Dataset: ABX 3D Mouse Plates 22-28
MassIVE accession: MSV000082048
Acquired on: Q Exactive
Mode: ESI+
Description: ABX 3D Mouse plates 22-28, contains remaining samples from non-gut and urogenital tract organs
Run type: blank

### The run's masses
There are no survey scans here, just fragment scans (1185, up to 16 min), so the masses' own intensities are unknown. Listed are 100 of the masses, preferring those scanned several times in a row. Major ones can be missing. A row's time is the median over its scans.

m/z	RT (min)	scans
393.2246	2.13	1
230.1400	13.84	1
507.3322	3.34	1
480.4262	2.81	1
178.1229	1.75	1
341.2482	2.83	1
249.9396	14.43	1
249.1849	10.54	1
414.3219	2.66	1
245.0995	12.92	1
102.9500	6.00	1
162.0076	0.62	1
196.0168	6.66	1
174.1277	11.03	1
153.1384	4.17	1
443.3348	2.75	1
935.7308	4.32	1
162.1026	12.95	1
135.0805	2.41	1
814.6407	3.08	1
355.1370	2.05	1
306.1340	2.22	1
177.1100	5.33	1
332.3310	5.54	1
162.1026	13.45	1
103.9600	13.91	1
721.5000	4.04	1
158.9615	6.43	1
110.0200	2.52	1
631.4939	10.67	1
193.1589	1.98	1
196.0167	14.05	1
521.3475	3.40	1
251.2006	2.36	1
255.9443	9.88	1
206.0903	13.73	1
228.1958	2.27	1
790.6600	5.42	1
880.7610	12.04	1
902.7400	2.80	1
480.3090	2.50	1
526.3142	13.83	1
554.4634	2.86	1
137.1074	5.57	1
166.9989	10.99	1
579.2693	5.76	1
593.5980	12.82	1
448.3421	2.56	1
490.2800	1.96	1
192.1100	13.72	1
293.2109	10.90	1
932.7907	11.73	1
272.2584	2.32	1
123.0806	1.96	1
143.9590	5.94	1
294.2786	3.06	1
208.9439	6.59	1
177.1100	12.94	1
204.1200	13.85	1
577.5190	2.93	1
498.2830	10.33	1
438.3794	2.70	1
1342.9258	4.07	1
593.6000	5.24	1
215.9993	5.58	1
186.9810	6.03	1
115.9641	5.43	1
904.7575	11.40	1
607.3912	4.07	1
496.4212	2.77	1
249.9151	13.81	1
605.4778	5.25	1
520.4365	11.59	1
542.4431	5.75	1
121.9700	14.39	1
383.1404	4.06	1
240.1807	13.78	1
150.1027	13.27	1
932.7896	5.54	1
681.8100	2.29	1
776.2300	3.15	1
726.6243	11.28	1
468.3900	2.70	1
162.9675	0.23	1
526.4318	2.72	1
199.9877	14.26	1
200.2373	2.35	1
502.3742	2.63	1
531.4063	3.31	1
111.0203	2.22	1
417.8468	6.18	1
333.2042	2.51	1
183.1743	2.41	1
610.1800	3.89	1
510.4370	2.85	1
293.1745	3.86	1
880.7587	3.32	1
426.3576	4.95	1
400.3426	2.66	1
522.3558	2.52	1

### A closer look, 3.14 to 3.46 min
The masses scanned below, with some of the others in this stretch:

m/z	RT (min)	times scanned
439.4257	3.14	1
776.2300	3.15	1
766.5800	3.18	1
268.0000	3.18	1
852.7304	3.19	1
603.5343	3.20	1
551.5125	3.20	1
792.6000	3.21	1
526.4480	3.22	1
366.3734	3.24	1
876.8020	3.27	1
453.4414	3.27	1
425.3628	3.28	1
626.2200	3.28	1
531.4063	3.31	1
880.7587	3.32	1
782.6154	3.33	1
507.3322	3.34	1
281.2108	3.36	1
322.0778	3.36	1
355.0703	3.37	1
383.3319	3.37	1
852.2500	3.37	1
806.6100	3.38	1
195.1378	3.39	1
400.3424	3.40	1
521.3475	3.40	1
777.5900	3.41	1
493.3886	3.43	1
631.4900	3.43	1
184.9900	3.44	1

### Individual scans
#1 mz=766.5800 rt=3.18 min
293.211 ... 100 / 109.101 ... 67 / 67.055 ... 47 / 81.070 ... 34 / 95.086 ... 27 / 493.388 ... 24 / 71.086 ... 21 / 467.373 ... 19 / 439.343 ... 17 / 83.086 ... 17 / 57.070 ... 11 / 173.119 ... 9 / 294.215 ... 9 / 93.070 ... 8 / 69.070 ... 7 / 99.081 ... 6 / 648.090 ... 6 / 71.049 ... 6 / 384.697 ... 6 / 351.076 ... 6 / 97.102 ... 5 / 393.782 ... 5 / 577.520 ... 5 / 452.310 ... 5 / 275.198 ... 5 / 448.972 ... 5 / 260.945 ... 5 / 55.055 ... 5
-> Fragments with one fitting formula: 109.101 C8H13+, 99.081 C6H11O+, 97.102 C7H13+, 95.086 C7H11+, 93.070 C7H9+, 83.086 C6H11+, 81.070 C6H9+, 71.086 C5H11+, 71.049 C4H7O+, 69.070 C5H9+, 67.055 C5H7+, 57.070 C4H9+.

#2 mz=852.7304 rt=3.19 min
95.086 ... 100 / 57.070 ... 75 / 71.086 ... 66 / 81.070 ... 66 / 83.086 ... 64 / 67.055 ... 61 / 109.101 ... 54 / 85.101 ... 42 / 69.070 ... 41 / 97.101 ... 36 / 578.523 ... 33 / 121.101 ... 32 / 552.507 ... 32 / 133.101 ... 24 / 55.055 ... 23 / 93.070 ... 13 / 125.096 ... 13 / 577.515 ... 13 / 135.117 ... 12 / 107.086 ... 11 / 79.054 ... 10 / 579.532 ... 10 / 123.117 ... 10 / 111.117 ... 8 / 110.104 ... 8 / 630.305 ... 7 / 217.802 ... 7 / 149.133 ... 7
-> Fragments with one fitting formula: 149.133 C11H17+, 135.117 C10H15+, 133.101 C10H13+, 123.117 C9H15+, 121.101 C9H13+, 111.117 C8H15+, 109.101 C8H13+, 107.086 C8H11+, 97.101 C7H13+, 95.086 C7H11+, 93.070 C7H9+, 85.101 C6H13+, 83.086 C6H11+, 81.070 C6H9+, 79.054 C6H7+, 71.086 C5H11+, 69.070 C5H9+, 67.055 C5H7+, 57.070 C4H9+, 55.055 C4H7+.

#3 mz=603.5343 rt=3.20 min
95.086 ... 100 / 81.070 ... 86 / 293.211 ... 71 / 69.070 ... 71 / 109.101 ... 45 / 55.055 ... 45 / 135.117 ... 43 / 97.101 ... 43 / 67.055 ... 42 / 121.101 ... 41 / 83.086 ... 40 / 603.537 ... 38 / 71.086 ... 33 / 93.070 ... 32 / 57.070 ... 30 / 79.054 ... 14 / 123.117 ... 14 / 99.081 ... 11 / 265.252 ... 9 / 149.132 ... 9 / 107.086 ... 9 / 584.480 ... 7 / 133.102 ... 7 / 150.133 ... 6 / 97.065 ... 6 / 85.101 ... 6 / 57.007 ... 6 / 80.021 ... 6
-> C39H71O4+; most likely C39H72O5 as [M+H-H2O]+. No structure assigned.
Peaks:
55.055 C4H7+
57.070 C4H9+
67.055 C5H7+
69.070 C5H9+
71.086 C5H11+
79.054 C6H7+
81.070 C6H9+
83.086 C6H11+
85.101 C6H13+
93.070 C7H9+
95.086 C7H11+
97.065 C6H9O+
97.101 C7H13+
99.081 C6H11O+
107.086 C8H11+
109.101 C8H13+
121.101 C9H13+
123.117 C9H15+
133.102 C10H13+
135.117 C10H15+
149.132 C11H17+
293.211 C18H29O3+
603.537 precursor

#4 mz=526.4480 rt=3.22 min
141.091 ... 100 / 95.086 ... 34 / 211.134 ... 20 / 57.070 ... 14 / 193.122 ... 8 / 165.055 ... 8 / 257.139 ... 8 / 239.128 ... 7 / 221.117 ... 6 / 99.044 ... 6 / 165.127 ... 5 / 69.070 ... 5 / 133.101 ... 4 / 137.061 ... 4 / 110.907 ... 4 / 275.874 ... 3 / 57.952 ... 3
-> Formula candidates: C31H60NO5+ 0.80. Under C31H60NO5+: peaks explained: 257.139 C13H21O5+, 239.128 C13H19O4+, 221.117 C13H17O3+, 211.134 C12H19O3+, 193.122 C12H17O2+, 165.127 C11H17O+, 165.055 C9H9O3+, 141.091 C8H13O2+, 133.101 C10H13+, 99.044 C5H7O2+, 95.086 C7H11+, 69.070 C5H9+, 57.070 C4H9+.

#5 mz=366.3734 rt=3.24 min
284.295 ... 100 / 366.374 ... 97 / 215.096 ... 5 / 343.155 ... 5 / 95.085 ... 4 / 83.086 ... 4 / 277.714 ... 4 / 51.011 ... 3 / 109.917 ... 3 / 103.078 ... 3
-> Ion formula C24H48NO+; adduct and structure open.
Chance of each structure for C24H47NO [M+H]+:
N-cyclohexyloctadecanamide, CCCCCCCCCCCCCCCCCC(=O)NC1CCCCC1 0.17
N-cyclohexyl-7-ethyl-2-pentylundecanamide, CCCCCC(CCCCC(CC)CCCC)C(=O)NC1CCCCC1 0.05
N-(3-ethylcyclobutyl)octadecanamide, CCCCCCCCCCCCCCCCCC(=O)NC1CC(CC)C1 0.04
not listed 0.74
Peaks:
95.085 C7H11+
284.295 C18H38NO+ (C6H10 lost)
366.374 precursor

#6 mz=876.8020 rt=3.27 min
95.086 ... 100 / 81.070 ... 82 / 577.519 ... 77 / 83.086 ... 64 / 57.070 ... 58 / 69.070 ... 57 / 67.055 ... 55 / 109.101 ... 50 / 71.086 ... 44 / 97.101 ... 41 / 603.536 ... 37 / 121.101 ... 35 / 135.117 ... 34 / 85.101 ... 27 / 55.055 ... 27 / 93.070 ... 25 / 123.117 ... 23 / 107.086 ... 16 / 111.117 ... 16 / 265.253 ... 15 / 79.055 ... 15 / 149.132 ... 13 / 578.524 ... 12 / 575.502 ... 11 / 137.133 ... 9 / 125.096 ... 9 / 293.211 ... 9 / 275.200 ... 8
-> Level 3: TG 52:2 | C55H102O6 | [M+NH4]+. Sum composition; the individual chains are not resolved.
Peaks:
55.055 C4H7+
57.070 C4H9+
67.055 C5H7+
69.070 C5H9+
71.086 C5H11+
79.055 C6H7+
81.070 C6H9+
83.086 C6H11+
85.101 C6H13+
93.070 C7H9+
95.086 C7H11+
97.101 C7H13+
107.086 C8H11+
109.101 C8H13+
111.117 C8H15+
121.101 C9H13+
123.117 C9H15+
125.096 C8H13O+
135.117 C10H15+
137.133 C10H17+
149.132 C11H17+
265.253 C18H33O+
293.211 C18H29O3+
575.502 C37H67O4+
577.519 C37H69O4+
603.536 C39H71O4+

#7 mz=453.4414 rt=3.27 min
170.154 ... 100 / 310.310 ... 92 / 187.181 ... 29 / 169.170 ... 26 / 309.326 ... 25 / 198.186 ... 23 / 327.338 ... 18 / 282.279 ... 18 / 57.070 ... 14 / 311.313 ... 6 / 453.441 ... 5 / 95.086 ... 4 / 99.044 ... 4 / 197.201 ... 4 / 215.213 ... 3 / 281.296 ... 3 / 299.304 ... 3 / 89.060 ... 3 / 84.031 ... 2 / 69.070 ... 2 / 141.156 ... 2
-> C28H57N2O2+; most likely C28H56N2O2 as [M+H]+. No structure assigned.
Chance of each structure for C28H56N2O2 [M+H]+:
N-[2-(octanoylamino)ethyl]octadecanamide, CCCCCCCCCCCCCCCCCC(=O)NCCNC(=O)CCCCCCC 0.48
CCCCCCCCCCCCCCCC(=O)NCCNC(=O)CCCCCCCCC (in silico) 0.03
not listed 0.49
Peaks:
57.070 C4H9+
169.170 C10H21N2+
170.154 C10H20NO+
187.181 C10H23N2O+
198.186 C12H24NO+
282.279 C18H36NO+ (C10H21NO lost)
309.326 C20H41N2+ (C8H16O2 lost)
310.310 C20H40NO+ (C8H17NO lost)
327.338 C20H43N2O+ (C8H14O lost)
453.441 precursor

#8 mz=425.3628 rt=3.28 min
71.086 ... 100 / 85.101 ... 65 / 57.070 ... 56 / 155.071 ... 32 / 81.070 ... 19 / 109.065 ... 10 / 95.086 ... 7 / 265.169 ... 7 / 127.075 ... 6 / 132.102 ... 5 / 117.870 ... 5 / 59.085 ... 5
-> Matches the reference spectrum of DINCH. Formula C26H48O4, ion [M+H]+, structure CC(C)CCCCCCOC(=O)C1CCCCC1C(=O)OCCCCCCC(C)C.
Peaks:
57.070 C4H9+
71.086 C5H11+
81.070 C6H9+
85.101 C6H13+
109.065 C7H9O+
127.075 C7H11O2+
155.071 C8H11O3+

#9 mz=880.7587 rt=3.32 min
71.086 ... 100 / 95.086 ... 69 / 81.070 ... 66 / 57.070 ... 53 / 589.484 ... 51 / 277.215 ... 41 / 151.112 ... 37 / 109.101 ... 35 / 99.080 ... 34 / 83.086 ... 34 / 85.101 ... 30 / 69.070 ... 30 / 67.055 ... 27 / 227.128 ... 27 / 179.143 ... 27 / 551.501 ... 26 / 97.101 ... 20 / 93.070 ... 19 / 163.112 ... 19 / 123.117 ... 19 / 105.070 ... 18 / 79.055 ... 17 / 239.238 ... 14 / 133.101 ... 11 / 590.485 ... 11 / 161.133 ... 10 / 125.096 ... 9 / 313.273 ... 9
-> Best ion formula, uncertain: C53H102NO8+.
Peaks:
57.070 C4H9+
67.055 C5H7+
69.070 C5H9+
71.086 C5H11+
79.055 C6H7+
81.070 C6H9+
83.086 C6H11+
85.101 C6H13+
93.070 C7H9+
95.086 C7H11+
97.101 C7H13+
99.080 C6H11O+
105.070 C8H9+
109.101 C8H13+
123.117 C9H15+
125.096 C8H13O+
133.101 C10H13+
151.112 C10H15O+
161.133 C12H17+
163.112 C11H15O+
179.143 C12H19O+
227.128 C12H19O4+

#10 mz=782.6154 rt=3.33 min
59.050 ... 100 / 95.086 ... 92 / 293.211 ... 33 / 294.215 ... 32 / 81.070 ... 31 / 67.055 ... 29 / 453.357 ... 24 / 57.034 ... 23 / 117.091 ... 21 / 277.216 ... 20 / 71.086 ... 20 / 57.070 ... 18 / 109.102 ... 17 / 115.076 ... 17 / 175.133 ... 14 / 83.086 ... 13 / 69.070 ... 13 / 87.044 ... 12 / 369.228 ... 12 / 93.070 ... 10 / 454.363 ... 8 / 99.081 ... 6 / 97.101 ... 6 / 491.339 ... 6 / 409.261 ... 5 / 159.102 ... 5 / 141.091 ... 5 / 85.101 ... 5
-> Fragments with one fitting formula: 159.102 C8H15O3+, 141.091 C8H13O2+, 117.091 C6H13O2+, 115.076 C6H11O2+, 109.102 C8H13+, 99.081 C6H11O+, 97.101 C7H13+, 95.086 C7H11+, 93.070 C7H9+, 87.044 C4H7O2+, 85.101 C6H13+, 83.086 C6H11+, 81.070 C6H9+, 71.086 C5H11+, 69.070 C5H9+, 67.055 C5H7+, 59.050 C3H7O+, 57.070 C4H9+, 57.034 C3H5O+.

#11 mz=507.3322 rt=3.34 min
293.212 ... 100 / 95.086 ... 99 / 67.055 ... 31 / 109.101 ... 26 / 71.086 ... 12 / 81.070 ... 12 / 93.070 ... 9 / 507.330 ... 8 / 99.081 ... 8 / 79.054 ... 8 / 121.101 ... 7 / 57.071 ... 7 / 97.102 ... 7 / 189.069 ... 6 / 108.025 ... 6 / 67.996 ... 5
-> Formula candidates: C29H47O7+ 0.89. The first would be C29H46O7 as [M+H]+. Under C29H47O7+: fragment formulas: 293.212 C18H29O3+, 121.101 C9H13+, 109.101 C8H13+, 99.081 C6H11O+, 97.102 C7H13+, 95.086 C7H11+, 93.070 C7H9+, 81.070 C6H9+, 79.054 C6H7+, 71.086 C5H11+, 67.055 C5H7+, 57.071 C4H9+.

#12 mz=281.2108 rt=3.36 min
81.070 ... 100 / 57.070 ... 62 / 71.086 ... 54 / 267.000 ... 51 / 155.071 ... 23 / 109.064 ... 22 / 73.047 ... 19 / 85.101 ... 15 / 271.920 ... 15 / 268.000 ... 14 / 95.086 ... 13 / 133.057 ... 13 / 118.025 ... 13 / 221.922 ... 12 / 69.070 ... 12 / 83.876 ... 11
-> Ion formula C17H29O3+; adduct and structure open.
Peaks:
57.070 C4H9+
69.070 C5H9+
71.086 C5H11+
81.070 C6H9+
85.101 C6H13+ (C11H16O3 lost)
95.086 C7H11+ (C10H18O3 lost)
109.064 C7H9O+ (C10H20O2 lost)
155.071 C8H11O3+ (C9H18 lost)

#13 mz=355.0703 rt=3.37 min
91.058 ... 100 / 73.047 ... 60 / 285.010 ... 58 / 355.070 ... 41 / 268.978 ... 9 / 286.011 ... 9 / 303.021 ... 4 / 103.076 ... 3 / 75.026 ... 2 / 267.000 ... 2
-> Reads as siloxane background ion.

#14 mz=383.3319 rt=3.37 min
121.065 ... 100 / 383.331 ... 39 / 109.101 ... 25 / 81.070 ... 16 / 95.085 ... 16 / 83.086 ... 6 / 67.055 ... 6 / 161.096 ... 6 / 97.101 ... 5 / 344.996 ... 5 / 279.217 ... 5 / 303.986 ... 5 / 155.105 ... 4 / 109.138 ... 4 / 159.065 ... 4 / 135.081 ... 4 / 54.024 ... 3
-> Formula candidates: C27H43O+ 0.76. Under C27H43O+: fragments: 161.096 C11H13O+, 135.081 C9H11O+, 121.065 C8H9O+, 109.101 C8H13+, 97.101 C7H13+, 95.085 C7H11+, 83.086 C6H11+, 81.070 C6H9+, 67.055 C5H7+.

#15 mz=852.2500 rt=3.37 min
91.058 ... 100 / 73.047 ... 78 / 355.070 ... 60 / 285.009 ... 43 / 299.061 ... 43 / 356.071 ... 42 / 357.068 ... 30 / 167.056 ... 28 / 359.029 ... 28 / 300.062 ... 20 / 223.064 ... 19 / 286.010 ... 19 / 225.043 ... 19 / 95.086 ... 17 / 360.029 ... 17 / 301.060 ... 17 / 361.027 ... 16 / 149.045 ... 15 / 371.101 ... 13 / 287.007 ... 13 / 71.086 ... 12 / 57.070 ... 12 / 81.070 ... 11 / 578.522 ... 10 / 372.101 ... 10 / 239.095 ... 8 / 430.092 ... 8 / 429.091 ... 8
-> Reads as siloxane background ion.

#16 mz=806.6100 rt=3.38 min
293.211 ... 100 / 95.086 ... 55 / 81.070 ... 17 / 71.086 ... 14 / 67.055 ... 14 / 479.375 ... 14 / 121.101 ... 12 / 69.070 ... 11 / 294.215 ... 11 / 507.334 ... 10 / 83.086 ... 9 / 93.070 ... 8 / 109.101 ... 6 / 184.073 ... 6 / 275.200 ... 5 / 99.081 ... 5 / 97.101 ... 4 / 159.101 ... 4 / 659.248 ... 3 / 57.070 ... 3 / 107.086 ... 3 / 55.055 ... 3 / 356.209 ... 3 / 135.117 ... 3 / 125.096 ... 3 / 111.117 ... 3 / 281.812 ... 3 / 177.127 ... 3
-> Fragments with one fitting formula: 121.101 C9H13+, 109.101 C8H13+, 95.086 C7H11+, 93.070 C7H9+, 83.086 C6H11+, 81.070 C6H9+, 71.086 C5H11+, 69.070 C5H9+, 67.055 C5H7+.

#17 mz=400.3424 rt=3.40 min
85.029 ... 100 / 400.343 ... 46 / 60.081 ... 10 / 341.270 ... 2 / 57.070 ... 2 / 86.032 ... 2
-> Ion formula C23H46NO4+; adduct and structure open.
Peaks:
60.081 C3H10N+
85.029 C4H5O2+
400.343 precursor

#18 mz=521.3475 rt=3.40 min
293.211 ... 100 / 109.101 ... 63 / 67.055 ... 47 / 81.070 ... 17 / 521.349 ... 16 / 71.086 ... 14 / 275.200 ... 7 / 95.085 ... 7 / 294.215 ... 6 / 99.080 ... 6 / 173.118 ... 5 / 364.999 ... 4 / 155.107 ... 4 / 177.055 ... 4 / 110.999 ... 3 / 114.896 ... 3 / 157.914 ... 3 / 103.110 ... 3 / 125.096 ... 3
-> Formula candidates: C30H49O7+ 0.87. The first would be C30H48O7 as [M+H]+. Under C30H49O7+: peaks explained: 293.211 C18H29O3+, 275.200 C18H27O2+, 173.118 C9H17O3+, 109.101 C8H13+, 99.080 C6H11O+, 95.085 C7H11+, 81.070 C6H9+, 71.086 C5H11+, 67.055 C5H7+.

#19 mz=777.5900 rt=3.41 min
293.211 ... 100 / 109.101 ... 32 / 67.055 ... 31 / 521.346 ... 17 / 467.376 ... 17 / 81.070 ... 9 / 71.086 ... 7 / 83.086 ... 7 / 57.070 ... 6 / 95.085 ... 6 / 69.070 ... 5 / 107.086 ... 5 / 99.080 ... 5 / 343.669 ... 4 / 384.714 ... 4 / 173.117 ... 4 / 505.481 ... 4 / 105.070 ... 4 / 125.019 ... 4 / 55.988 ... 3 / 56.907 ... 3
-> Fragments with one fitting formula: 109.101 C8H13+, 107.086 C8H11+, 95.085 C7H11+, 83.086 C6H11+, 81.070 C6H9+, 71.086 C5H11+, 69.070 C5H9+, 67.055 C5H7+, 57.070 C4H9+.

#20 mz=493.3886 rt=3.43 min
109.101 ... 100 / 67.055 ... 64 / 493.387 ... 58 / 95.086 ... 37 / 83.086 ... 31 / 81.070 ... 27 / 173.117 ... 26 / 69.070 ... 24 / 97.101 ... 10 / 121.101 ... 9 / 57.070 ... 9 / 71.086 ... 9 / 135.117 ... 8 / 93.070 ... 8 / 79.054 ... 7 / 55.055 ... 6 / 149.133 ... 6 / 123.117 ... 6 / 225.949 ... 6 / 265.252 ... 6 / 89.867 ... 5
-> Ion formula C30H53O5+; adduct and structure open.
Peaks:
55.055 C4H7+
57.070 C4H9+
67.055 C5H7+
69.070 C5H9+
71.086 C5H11+
79.054 C6H7+
81.070 C6H9+
83.086 C6H11+
93.070 C7H9+
95.086 C7H11+
97.101 C7H13+
109.101 C8H13+
121.101 C9H13+
123.117 C9H15+
135.117 C10H15+
149.133 C11H17+
173.117 C9H17O3+
493.387 precursor

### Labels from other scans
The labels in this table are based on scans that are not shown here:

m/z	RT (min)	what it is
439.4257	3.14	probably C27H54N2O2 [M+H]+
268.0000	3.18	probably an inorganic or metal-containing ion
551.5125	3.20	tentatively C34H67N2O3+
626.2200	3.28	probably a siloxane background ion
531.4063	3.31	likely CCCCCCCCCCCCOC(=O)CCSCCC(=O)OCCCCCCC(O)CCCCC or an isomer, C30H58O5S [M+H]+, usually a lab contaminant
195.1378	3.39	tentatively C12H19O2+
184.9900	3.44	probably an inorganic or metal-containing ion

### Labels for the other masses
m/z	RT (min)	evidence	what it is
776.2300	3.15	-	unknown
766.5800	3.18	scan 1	unknown
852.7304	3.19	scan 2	unknown
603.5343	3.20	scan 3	probably C39H72O5 [M+H-H2O]+
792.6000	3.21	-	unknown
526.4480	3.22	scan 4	unknown
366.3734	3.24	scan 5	C24H48NO+
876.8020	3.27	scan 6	TG 52:2, C55H102O6 [M+NH4]+
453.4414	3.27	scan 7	probably C28H56N2O2 [M+H]+
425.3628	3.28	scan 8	putatively DINCH, C26H48O4 [M+H]+, usually a lab contaminant
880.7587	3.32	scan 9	tentatively C53H102NO8+
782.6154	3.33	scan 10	unknown
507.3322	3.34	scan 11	unknown
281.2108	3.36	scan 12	C17H29O3+
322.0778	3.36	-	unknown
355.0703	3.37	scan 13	probably a siloxane background ion
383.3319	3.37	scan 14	unknown
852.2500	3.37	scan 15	probably a siloxane background ion
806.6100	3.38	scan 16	unknown
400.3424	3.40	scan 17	C23H46NO4+
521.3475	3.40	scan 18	unknown
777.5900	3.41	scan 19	unknown
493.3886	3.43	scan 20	C30H53O5+
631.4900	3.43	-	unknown